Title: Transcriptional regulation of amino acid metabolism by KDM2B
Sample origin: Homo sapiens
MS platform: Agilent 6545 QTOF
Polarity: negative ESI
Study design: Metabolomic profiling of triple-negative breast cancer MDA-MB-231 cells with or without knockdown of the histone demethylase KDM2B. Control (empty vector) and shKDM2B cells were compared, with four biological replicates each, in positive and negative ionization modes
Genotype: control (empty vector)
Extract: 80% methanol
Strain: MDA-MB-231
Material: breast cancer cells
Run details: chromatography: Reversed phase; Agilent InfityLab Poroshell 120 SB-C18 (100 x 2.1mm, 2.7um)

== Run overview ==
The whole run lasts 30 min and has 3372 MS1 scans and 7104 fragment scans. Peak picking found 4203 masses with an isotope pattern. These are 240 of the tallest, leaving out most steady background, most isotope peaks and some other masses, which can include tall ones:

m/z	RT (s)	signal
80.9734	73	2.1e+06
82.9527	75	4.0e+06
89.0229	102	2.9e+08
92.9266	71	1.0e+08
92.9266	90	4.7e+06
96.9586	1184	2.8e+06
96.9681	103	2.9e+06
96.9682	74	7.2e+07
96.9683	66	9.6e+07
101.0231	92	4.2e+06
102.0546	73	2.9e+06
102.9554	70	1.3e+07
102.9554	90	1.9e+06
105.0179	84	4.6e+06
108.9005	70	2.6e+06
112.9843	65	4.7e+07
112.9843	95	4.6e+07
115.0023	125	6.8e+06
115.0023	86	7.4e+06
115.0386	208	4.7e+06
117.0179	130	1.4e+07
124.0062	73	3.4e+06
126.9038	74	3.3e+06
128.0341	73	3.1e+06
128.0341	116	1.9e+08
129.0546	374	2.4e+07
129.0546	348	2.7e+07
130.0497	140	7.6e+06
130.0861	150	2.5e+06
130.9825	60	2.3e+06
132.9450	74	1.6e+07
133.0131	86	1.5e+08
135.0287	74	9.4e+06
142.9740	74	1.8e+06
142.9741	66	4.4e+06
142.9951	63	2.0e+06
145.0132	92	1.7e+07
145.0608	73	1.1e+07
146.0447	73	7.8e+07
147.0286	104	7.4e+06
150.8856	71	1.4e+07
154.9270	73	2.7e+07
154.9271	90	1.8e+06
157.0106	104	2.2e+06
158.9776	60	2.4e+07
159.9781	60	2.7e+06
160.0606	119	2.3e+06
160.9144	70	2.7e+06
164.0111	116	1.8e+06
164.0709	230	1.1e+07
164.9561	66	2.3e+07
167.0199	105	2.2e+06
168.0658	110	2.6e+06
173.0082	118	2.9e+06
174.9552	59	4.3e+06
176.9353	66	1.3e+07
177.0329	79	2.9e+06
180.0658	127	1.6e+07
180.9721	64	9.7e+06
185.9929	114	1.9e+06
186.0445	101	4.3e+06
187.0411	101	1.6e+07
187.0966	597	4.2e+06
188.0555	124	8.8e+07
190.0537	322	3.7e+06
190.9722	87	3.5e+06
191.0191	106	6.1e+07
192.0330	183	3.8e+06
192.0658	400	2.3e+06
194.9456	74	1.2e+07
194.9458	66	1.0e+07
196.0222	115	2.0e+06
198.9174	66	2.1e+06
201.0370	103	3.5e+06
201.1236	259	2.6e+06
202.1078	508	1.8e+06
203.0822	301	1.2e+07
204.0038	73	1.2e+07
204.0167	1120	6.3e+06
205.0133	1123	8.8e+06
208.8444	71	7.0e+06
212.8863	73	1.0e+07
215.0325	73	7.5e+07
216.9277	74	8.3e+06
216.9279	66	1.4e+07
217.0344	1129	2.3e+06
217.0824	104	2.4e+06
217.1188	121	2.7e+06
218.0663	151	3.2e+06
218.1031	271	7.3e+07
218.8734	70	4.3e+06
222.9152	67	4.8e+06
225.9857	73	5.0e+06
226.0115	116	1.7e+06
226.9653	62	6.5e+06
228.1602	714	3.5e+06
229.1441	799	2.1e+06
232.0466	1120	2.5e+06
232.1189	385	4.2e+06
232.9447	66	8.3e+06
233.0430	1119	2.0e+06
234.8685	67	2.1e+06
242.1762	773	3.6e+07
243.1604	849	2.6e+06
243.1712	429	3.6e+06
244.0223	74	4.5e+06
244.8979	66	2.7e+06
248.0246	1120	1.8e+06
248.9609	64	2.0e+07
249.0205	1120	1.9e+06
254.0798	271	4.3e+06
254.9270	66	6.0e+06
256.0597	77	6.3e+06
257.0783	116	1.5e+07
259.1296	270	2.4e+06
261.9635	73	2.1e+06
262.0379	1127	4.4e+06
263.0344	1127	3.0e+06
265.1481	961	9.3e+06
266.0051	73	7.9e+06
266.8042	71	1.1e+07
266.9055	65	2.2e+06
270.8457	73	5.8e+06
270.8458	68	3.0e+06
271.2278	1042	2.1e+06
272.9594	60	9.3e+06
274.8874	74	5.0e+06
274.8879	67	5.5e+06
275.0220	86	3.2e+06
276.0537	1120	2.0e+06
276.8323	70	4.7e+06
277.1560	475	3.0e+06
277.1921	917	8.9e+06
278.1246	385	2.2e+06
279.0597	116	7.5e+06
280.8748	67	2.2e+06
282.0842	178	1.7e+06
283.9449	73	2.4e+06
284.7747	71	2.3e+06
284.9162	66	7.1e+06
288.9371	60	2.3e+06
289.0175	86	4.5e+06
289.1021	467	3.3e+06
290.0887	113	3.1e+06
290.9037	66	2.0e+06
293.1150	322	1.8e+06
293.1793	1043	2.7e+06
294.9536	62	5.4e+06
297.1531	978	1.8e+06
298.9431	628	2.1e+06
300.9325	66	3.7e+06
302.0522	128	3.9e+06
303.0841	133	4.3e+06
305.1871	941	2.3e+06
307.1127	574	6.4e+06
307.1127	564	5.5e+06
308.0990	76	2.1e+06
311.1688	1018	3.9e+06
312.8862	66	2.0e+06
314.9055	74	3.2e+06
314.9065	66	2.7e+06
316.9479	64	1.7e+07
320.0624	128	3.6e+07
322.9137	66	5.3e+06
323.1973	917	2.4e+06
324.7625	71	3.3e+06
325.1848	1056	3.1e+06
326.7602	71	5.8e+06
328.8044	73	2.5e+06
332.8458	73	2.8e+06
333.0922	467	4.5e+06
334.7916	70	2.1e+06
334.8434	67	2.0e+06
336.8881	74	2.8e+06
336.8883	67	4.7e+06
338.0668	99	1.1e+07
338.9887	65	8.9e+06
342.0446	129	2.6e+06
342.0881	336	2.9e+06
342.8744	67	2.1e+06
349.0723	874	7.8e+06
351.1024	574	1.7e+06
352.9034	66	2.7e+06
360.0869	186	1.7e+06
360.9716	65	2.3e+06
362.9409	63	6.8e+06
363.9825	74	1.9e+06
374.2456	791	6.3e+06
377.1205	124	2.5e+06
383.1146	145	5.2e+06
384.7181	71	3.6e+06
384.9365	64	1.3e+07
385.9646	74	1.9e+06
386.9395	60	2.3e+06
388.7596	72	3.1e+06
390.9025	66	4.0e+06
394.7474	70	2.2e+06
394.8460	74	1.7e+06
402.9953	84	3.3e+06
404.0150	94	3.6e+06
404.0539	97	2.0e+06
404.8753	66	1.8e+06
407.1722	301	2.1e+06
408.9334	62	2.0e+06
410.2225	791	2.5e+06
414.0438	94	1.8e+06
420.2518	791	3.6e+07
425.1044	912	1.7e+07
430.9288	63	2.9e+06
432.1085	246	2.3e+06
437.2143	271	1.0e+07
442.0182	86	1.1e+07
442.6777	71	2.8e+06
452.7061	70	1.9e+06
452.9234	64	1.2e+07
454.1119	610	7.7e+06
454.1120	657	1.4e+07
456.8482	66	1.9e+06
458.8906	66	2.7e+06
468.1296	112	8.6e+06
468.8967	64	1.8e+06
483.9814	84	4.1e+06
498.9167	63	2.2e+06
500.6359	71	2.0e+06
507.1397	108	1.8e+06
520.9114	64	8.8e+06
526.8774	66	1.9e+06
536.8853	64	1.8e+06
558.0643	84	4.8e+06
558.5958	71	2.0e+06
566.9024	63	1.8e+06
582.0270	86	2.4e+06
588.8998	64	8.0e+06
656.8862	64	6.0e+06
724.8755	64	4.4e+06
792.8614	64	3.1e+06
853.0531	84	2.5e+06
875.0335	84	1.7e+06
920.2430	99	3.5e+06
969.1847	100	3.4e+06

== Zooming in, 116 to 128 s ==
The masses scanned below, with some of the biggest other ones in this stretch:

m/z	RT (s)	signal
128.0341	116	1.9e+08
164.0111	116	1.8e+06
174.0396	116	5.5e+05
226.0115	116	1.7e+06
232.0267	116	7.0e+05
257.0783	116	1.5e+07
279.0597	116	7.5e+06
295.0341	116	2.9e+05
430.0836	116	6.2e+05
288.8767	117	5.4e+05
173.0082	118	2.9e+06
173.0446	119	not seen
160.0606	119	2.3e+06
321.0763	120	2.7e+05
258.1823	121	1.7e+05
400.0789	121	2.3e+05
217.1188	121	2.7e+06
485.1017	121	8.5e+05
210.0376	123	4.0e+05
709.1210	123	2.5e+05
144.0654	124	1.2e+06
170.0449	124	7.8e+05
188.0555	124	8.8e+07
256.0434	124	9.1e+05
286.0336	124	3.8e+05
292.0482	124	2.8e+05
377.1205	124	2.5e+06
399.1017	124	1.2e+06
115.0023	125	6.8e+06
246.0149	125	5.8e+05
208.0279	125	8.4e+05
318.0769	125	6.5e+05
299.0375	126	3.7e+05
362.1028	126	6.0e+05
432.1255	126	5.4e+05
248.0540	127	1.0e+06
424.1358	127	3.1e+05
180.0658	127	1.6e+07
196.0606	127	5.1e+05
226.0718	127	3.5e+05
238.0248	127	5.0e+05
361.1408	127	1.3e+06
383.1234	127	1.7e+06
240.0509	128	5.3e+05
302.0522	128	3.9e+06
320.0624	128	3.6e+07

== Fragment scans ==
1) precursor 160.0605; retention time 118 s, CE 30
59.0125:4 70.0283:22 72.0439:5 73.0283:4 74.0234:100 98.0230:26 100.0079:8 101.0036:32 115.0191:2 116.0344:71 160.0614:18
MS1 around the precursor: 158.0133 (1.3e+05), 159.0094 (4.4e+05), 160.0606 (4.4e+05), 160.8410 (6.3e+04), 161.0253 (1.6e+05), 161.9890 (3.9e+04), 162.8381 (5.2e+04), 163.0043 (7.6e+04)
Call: Ion C6H10NO4-, likely [M-H]- of C6H11NO4; structure open. Class: Carboxylic acids and derivatives.
Candidates for C6H11NO4 [M-H]-, with the chance of each:
  N-acetyl-threonine, CC(=O)NC(C(=O)O)C(C)O: 0.21
  something else: 0.79
Fragment ions:
  160.0614 precursor
  116.0344 C4H6NO3-
  98.0230 C4H4NO2-
  74.0234 C2H4NO2-
  72.0439 C3H6NO-

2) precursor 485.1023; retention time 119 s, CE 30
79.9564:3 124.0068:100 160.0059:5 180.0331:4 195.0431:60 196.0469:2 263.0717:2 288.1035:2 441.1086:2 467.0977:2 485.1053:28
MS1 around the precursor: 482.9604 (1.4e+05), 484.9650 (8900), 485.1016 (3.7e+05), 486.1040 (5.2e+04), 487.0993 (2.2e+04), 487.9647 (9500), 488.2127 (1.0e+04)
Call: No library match. Formula candidates: C23H21N2O8S-, score 0.46.

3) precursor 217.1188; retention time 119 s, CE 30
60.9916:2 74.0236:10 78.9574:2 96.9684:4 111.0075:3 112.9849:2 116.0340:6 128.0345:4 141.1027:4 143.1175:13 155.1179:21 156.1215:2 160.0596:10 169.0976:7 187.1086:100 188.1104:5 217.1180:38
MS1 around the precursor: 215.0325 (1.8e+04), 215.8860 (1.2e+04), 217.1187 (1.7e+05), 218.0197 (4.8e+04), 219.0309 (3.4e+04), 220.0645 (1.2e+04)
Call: Ion C9H17N2O4-, likely [M-H]- of C9H18N2O4; structure open.

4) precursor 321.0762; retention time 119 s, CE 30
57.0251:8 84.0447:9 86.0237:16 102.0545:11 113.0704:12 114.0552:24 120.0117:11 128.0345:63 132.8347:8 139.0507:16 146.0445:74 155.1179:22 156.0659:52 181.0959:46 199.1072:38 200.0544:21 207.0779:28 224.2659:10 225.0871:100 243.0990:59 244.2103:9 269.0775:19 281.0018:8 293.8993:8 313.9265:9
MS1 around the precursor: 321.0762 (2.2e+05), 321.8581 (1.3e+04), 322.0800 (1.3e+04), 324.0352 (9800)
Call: Tentatively CC(NC(CCC(=O)NC(CS)C(=O)O)C(=O)O)C(=O)O or a related isomer (C11H18N2O7S, [M-H]-). Class: Carboxylic acids and derivatives.
Fragment ions:
  225.0871 C10H13N2O4-
  200.0544 C8H10NO5-
  199.1072 C9H15N2O3-
  181.0959 C9H13N2O2-
  156.0659 C7H10NO3-
  155.1179 C8H15N2O-
  146.0445 C5H8NO4-
  139.0507 C6H7N2O2-
  128.0345 C5H6NO3-
  120.0117 C3H6NO2S-
  114.0552 C5H8NO2-
  113.0704 C5H9N2O-
  102.0545 C4H8NO2-
  86.0237 C3H4NO2-
  84.0447 C4H6NO-

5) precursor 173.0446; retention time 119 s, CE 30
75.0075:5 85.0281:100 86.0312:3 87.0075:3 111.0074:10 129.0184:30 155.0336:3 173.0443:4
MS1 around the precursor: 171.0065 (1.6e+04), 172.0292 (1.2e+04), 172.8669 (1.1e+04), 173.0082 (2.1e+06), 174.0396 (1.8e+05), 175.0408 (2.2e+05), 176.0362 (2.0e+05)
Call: Ion C7H9O5-, likely [M-H]- of C7H10O5; structure open.
Fragment ions:
  173.0443 precursor
  129.0184 C5H5O4-
  111.0074 C5H3O3-
  85.0281 C4H5O2-
  75.0075 C2H3O3-

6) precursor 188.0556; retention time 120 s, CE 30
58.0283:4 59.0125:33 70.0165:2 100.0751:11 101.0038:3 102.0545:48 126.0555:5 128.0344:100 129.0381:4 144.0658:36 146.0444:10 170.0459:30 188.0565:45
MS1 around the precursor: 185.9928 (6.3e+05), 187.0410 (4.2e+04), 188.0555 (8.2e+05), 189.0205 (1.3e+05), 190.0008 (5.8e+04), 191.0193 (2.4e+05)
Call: Putatively N-acetyl-dl-glutamic acid (C7H11NO5, [M-H]-): CC(=O)NC(CCC(=O)O)C(=O)O. Compound class: Carboxylic acids and derivatives.
Fragment ions:
  188.0565 precursor
  146.0444 C5H8NO4-
  144.0658 C6H10NO3-
  128.0344 C5H6NO3- (*CC(NC(C)=O)C(=O)O)
  126.0555 C6H8NO2-
  102.0545 C4H8NO2-
  100.0751 C5H10NO-
  59.0125 C2H3O2- acetate or sugar cross-ring ion

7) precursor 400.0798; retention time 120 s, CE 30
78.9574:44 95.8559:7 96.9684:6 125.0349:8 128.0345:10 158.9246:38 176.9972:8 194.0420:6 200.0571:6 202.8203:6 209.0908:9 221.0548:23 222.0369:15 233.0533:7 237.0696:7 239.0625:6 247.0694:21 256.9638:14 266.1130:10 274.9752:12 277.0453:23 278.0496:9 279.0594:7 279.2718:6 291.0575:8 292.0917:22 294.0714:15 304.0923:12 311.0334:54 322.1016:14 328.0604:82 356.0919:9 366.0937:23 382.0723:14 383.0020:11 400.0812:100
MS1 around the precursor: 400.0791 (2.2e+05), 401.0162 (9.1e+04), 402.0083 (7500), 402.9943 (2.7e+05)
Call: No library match. No formula scored well.

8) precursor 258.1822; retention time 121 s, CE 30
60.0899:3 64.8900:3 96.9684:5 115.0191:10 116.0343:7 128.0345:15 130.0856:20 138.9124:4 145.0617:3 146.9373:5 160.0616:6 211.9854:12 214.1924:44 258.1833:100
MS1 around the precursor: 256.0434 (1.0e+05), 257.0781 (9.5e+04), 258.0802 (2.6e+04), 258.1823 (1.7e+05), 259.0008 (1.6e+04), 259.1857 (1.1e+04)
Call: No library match. No formula scored well.

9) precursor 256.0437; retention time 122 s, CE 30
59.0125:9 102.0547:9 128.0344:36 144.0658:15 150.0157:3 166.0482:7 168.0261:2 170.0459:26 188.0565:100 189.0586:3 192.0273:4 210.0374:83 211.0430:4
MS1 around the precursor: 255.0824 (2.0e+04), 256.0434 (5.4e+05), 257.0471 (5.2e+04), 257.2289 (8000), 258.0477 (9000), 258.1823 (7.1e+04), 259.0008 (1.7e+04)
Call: Elutes with scan 6, and together they fit one molecule, C7H11NO5, as [M-H]- there and [M-H+HCOONa]- here. So this ion is probably C8H11NNaO7-.
Fragment ions:
  210.0374 C7H9NNaO5-
  192.0273 C7H7NNaO4-
  166.0482 C6H9NNaO3-
  144.0658 C6H10NO3-
  128.0344 C5H6NO3-
  102.0547 C4H8NO2-
  59.0125 C2H3O2-

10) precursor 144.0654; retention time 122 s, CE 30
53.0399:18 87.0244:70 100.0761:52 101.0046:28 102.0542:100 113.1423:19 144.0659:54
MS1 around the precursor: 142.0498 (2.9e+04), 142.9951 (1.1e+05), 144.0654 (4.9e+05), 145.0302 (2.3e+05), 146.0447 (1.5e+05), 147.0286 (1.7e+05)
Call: Elutes with scan 6, whose fragments include this mass, so it may be a piece formed before the scan. Going by this scan only: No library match. No formula scored well. Neutral losses: C2H2O to 102.0542.

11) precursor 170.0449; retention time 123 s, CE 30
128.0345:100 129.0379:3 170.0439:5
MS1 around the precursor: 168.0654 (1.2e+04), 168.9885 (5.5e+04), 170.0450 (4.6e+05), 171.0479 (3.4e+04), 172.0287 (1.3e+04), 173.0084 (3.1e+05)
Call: Elutes with scan 6, and the two masses fit one molecule, C7H11NO5, as [M-H]- there and [M-H-H2O]- here. So this ion is probably C7H8NO4-.
Fragment ions:
  170.0439 precursor
  128.0345 C5H6NO3-

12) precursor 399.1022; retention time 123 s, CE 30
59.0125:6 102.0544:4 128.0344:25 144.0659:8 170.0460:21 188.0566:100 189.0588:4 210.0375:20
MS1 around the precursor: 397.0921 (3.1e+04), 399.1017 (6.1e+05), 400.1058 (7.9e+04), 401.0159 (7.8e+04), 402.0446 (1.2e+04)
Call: Appears at about the same time as scan 6, and the two masses fit one molecule, C7H11NO5, as [M-H]- there and [2M+Na-2H]- here. That would make the ion C14H20N2NaO10-.

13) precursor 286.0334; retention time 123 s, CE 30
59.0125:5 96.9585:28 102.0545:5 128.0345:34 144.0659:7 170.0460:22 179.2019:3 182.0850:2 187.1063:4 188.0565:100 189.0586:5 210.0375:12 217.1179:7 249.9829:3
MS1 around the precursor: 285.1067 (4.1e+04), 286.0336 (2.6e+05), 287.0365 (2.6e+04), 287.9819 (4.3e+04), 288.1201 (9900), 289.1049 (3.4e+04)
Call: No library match. Formula candidates: C8H17NO4PS2-, score 0.12.

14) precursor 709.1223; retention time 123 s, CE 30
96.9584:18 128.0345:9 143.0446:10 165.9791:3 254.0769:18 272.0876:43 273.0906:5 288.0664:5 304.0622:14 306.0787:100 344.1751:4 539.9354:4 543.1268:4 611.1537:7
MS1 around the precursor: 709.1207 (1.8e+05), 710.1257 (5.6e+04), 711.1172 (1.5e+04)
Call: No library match. No formula scored well.

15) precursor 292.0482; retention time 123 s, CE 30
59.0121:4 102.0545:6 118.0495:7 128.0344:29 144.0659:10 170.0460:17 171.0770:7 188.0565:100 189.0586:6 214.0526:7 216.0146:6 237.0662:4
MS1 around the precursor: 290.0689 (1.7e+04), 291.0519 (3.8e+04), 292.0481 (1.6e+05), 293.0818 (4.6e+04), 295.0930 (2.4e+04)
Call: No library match. No formula scored well.

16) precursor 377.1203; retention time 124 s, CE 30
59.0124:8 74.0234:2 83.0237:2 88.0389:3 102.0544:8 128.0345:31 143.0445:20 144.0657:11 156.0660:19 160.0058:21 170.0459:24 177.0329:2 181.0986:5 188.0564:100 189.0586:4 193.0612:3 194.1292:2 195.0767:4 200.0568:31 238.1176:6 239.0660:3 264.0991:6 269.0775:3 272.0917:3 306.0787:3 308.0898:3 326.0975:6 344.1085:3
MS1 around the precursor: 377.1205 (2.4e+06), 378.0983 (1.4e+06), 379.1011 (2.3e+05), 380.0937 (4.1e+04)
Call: Composition C14H21N2O10-; not identified further.

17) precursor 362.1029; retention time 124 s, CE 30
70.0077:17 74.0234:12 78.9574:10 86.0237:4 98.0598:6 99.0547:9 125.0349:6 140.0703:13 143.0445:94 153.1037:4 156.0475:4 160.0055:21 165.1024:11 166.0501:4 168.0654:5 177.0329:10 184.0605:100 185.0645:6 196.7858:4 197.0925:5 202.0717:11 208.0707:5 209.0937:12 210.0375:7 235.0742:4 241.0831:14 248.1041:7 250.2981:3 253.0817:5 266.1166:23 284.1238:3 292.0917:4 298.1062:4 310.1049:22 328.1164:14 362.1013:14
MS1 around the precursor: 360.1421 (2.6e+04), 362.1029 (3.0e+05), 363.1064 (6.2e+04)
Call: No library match. No formula scored well.

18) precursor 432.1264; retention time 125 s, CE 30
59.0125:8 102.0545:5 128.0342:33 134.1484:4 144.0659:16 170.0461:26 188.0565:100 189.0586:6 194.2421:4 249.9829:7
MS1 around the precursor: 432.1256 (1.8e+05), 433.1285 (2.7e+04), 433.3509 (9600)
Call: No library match. No formula scored well.

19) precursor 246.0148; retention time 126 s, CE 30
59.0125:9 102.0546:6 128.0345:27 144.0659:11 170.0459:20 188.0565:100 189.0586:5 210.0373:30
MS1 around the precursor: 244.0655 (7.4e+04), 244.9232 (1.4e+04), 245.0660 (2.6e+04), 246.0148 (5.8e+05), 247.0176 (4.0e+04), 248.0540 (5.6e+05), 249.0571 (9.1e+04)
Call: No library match. No formula scored well. Neutral losses: HCl to 210.0373.

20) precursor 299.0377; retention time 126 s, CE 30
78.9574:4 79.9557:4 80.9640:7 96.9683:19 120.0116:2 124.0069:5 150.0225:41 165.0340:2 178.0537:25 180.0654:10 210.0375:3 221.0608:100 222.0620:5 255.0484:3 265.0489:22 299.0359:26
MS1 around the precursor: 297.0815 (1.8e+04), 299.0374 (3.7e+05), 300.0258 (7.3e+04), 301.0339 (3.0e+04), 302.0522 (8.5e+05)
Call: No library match. Formula candidates: C11H12ClN4O2S-, score 0.36. Neutral losses: H2S to 265.0489.

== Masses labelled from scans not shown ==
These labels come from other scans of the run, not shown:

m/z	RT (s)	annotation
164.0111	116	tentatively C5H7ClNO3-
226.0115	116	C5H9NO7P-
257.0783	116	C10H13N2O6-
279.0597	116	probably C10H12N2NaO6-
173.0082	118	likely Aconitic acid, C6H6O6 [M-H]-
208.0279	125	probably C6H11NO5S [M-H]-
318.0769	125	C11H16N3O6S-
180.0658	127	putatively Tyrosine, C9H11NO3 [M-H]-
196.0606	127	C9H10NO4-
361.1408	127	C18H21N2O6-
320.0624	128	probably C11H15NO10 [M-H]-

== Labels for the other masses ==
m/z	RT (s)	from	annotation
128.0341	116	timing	probably [M-H]- of the molecule that gives 164.0111 (tentatively C5H7NO3)
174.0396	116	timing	probably [M+HCOO]- of the molecule that gives 164.0111 (tentatively C5H7NO3)
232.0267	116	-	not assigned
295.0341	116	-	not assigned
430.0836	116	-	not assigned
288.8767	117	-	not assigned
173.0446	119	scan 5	probably C7H10O5 [M-H]- (not in the survey scan, so doubtful)
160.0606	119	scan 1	probably C6H11NO4 [M-H]-
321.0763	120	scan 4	tentatively CC(NC(CCC(=O)NC(CS)C(=O)O)C(=O)O)C(=O)O or an isomer, C11H18N2O7S [M-H]-
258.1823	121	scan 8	not assigned
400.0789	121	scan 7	not assigned
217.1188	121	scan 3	probably C9H18N2O4 [M-H]-
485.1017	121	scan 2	not assigned
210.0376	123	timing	probably [M+Na-2H]- of the molecule that gives 188.0555 (putatively N-acetyl-dl-glutamic acid)
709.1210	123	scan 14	not assigned
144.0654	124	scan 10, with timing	probably an in-source fragment of the molecule that gives 188.0555 (putatively N-acetyl-dl-glutamic acid)
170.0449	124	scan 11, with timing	probably [M-H-H2O]- of the molecule that gives 188.0555 (putatively N-acetyl-dl-glutamic acid)
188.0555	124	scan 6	putatively N-acetyl-dl-glutamic acid, C7H11NO5 [M-H]-
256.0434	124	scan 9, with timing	probably [M-H+HCOONa]- of the molecule that gives 188.0555 (putatively N-acetyl-dl-glutamic acid)
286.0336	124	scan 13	not assigned
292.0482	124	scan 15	not assigned
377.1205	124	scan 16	probably C14H21N2O10-
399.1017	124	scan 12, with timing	probably [2M+Na-2H]- of the molecule that gives 188.0555 (putatively N-acetyl-dl-glutamic acid)
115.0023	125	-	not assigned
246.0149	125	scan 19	not assigned
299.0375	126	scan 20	not assigned
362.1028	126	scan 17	not assigned
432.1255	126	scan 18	not assigned
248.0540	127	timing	probably [M-H+HCOONa]- of the molecule that gives 180.0658 (putatively Tyrosine)
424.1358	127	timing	probably [M+NO3]- of the molecule that gives 361.1408 (C18H22N2O6)
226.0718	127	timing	probably [M+HCOO]- of the molecule that gives 180.0658 (putatively Tyrosine)
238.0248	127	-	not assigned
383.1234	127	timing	probably [M+Na-2H]- of the molecule that gives 361.1408 (C18H22N2O6)
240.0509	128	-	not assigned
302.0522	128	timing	probably [M-H-H2O]- of the molecule that gives 320.0624 (C11H15NO10)

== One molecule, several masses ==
- At 116 s, 3 masses probably come from one molecule, C5H7NO3: 164.0111 [M+Cl]-, 128.0341 [M-H]- and 174.0396 [M+HCOO]-.
- At 124 s, 6 masses probably come from one molecule, putatively N-acetyl-dl-glutamic acid (C7H11NO5): 188.0555 [M-H]-, 210.0376 [M+Na-2H]-, 256.0434 [M-H+HCOONa]-, 170.0449 [M-H-H2O]-, 399.1017 [2M+Na-2H]- and 144.0654 fragment.
- At 127 s, 3 masses probably come from one molecule, putatively Tyrosine (C9H11NO3): 180.0658 [M-H]-, 226.0718 [M+HCOO]- and 248.0540 [M-H+HCOONa]-.
- At 127 s, 3 masses probably come from one molecule, C18H22N2O6: 361.1408 [M-H]-, 424.1358 [M+NO3]- and 383.1234 [M+Na-2H]-.
- At 128 s, 2 masses probably come from one molecule, C11H15NO10: 320.0624 [M-H]- and 302.0522 [M-H-H2O]-.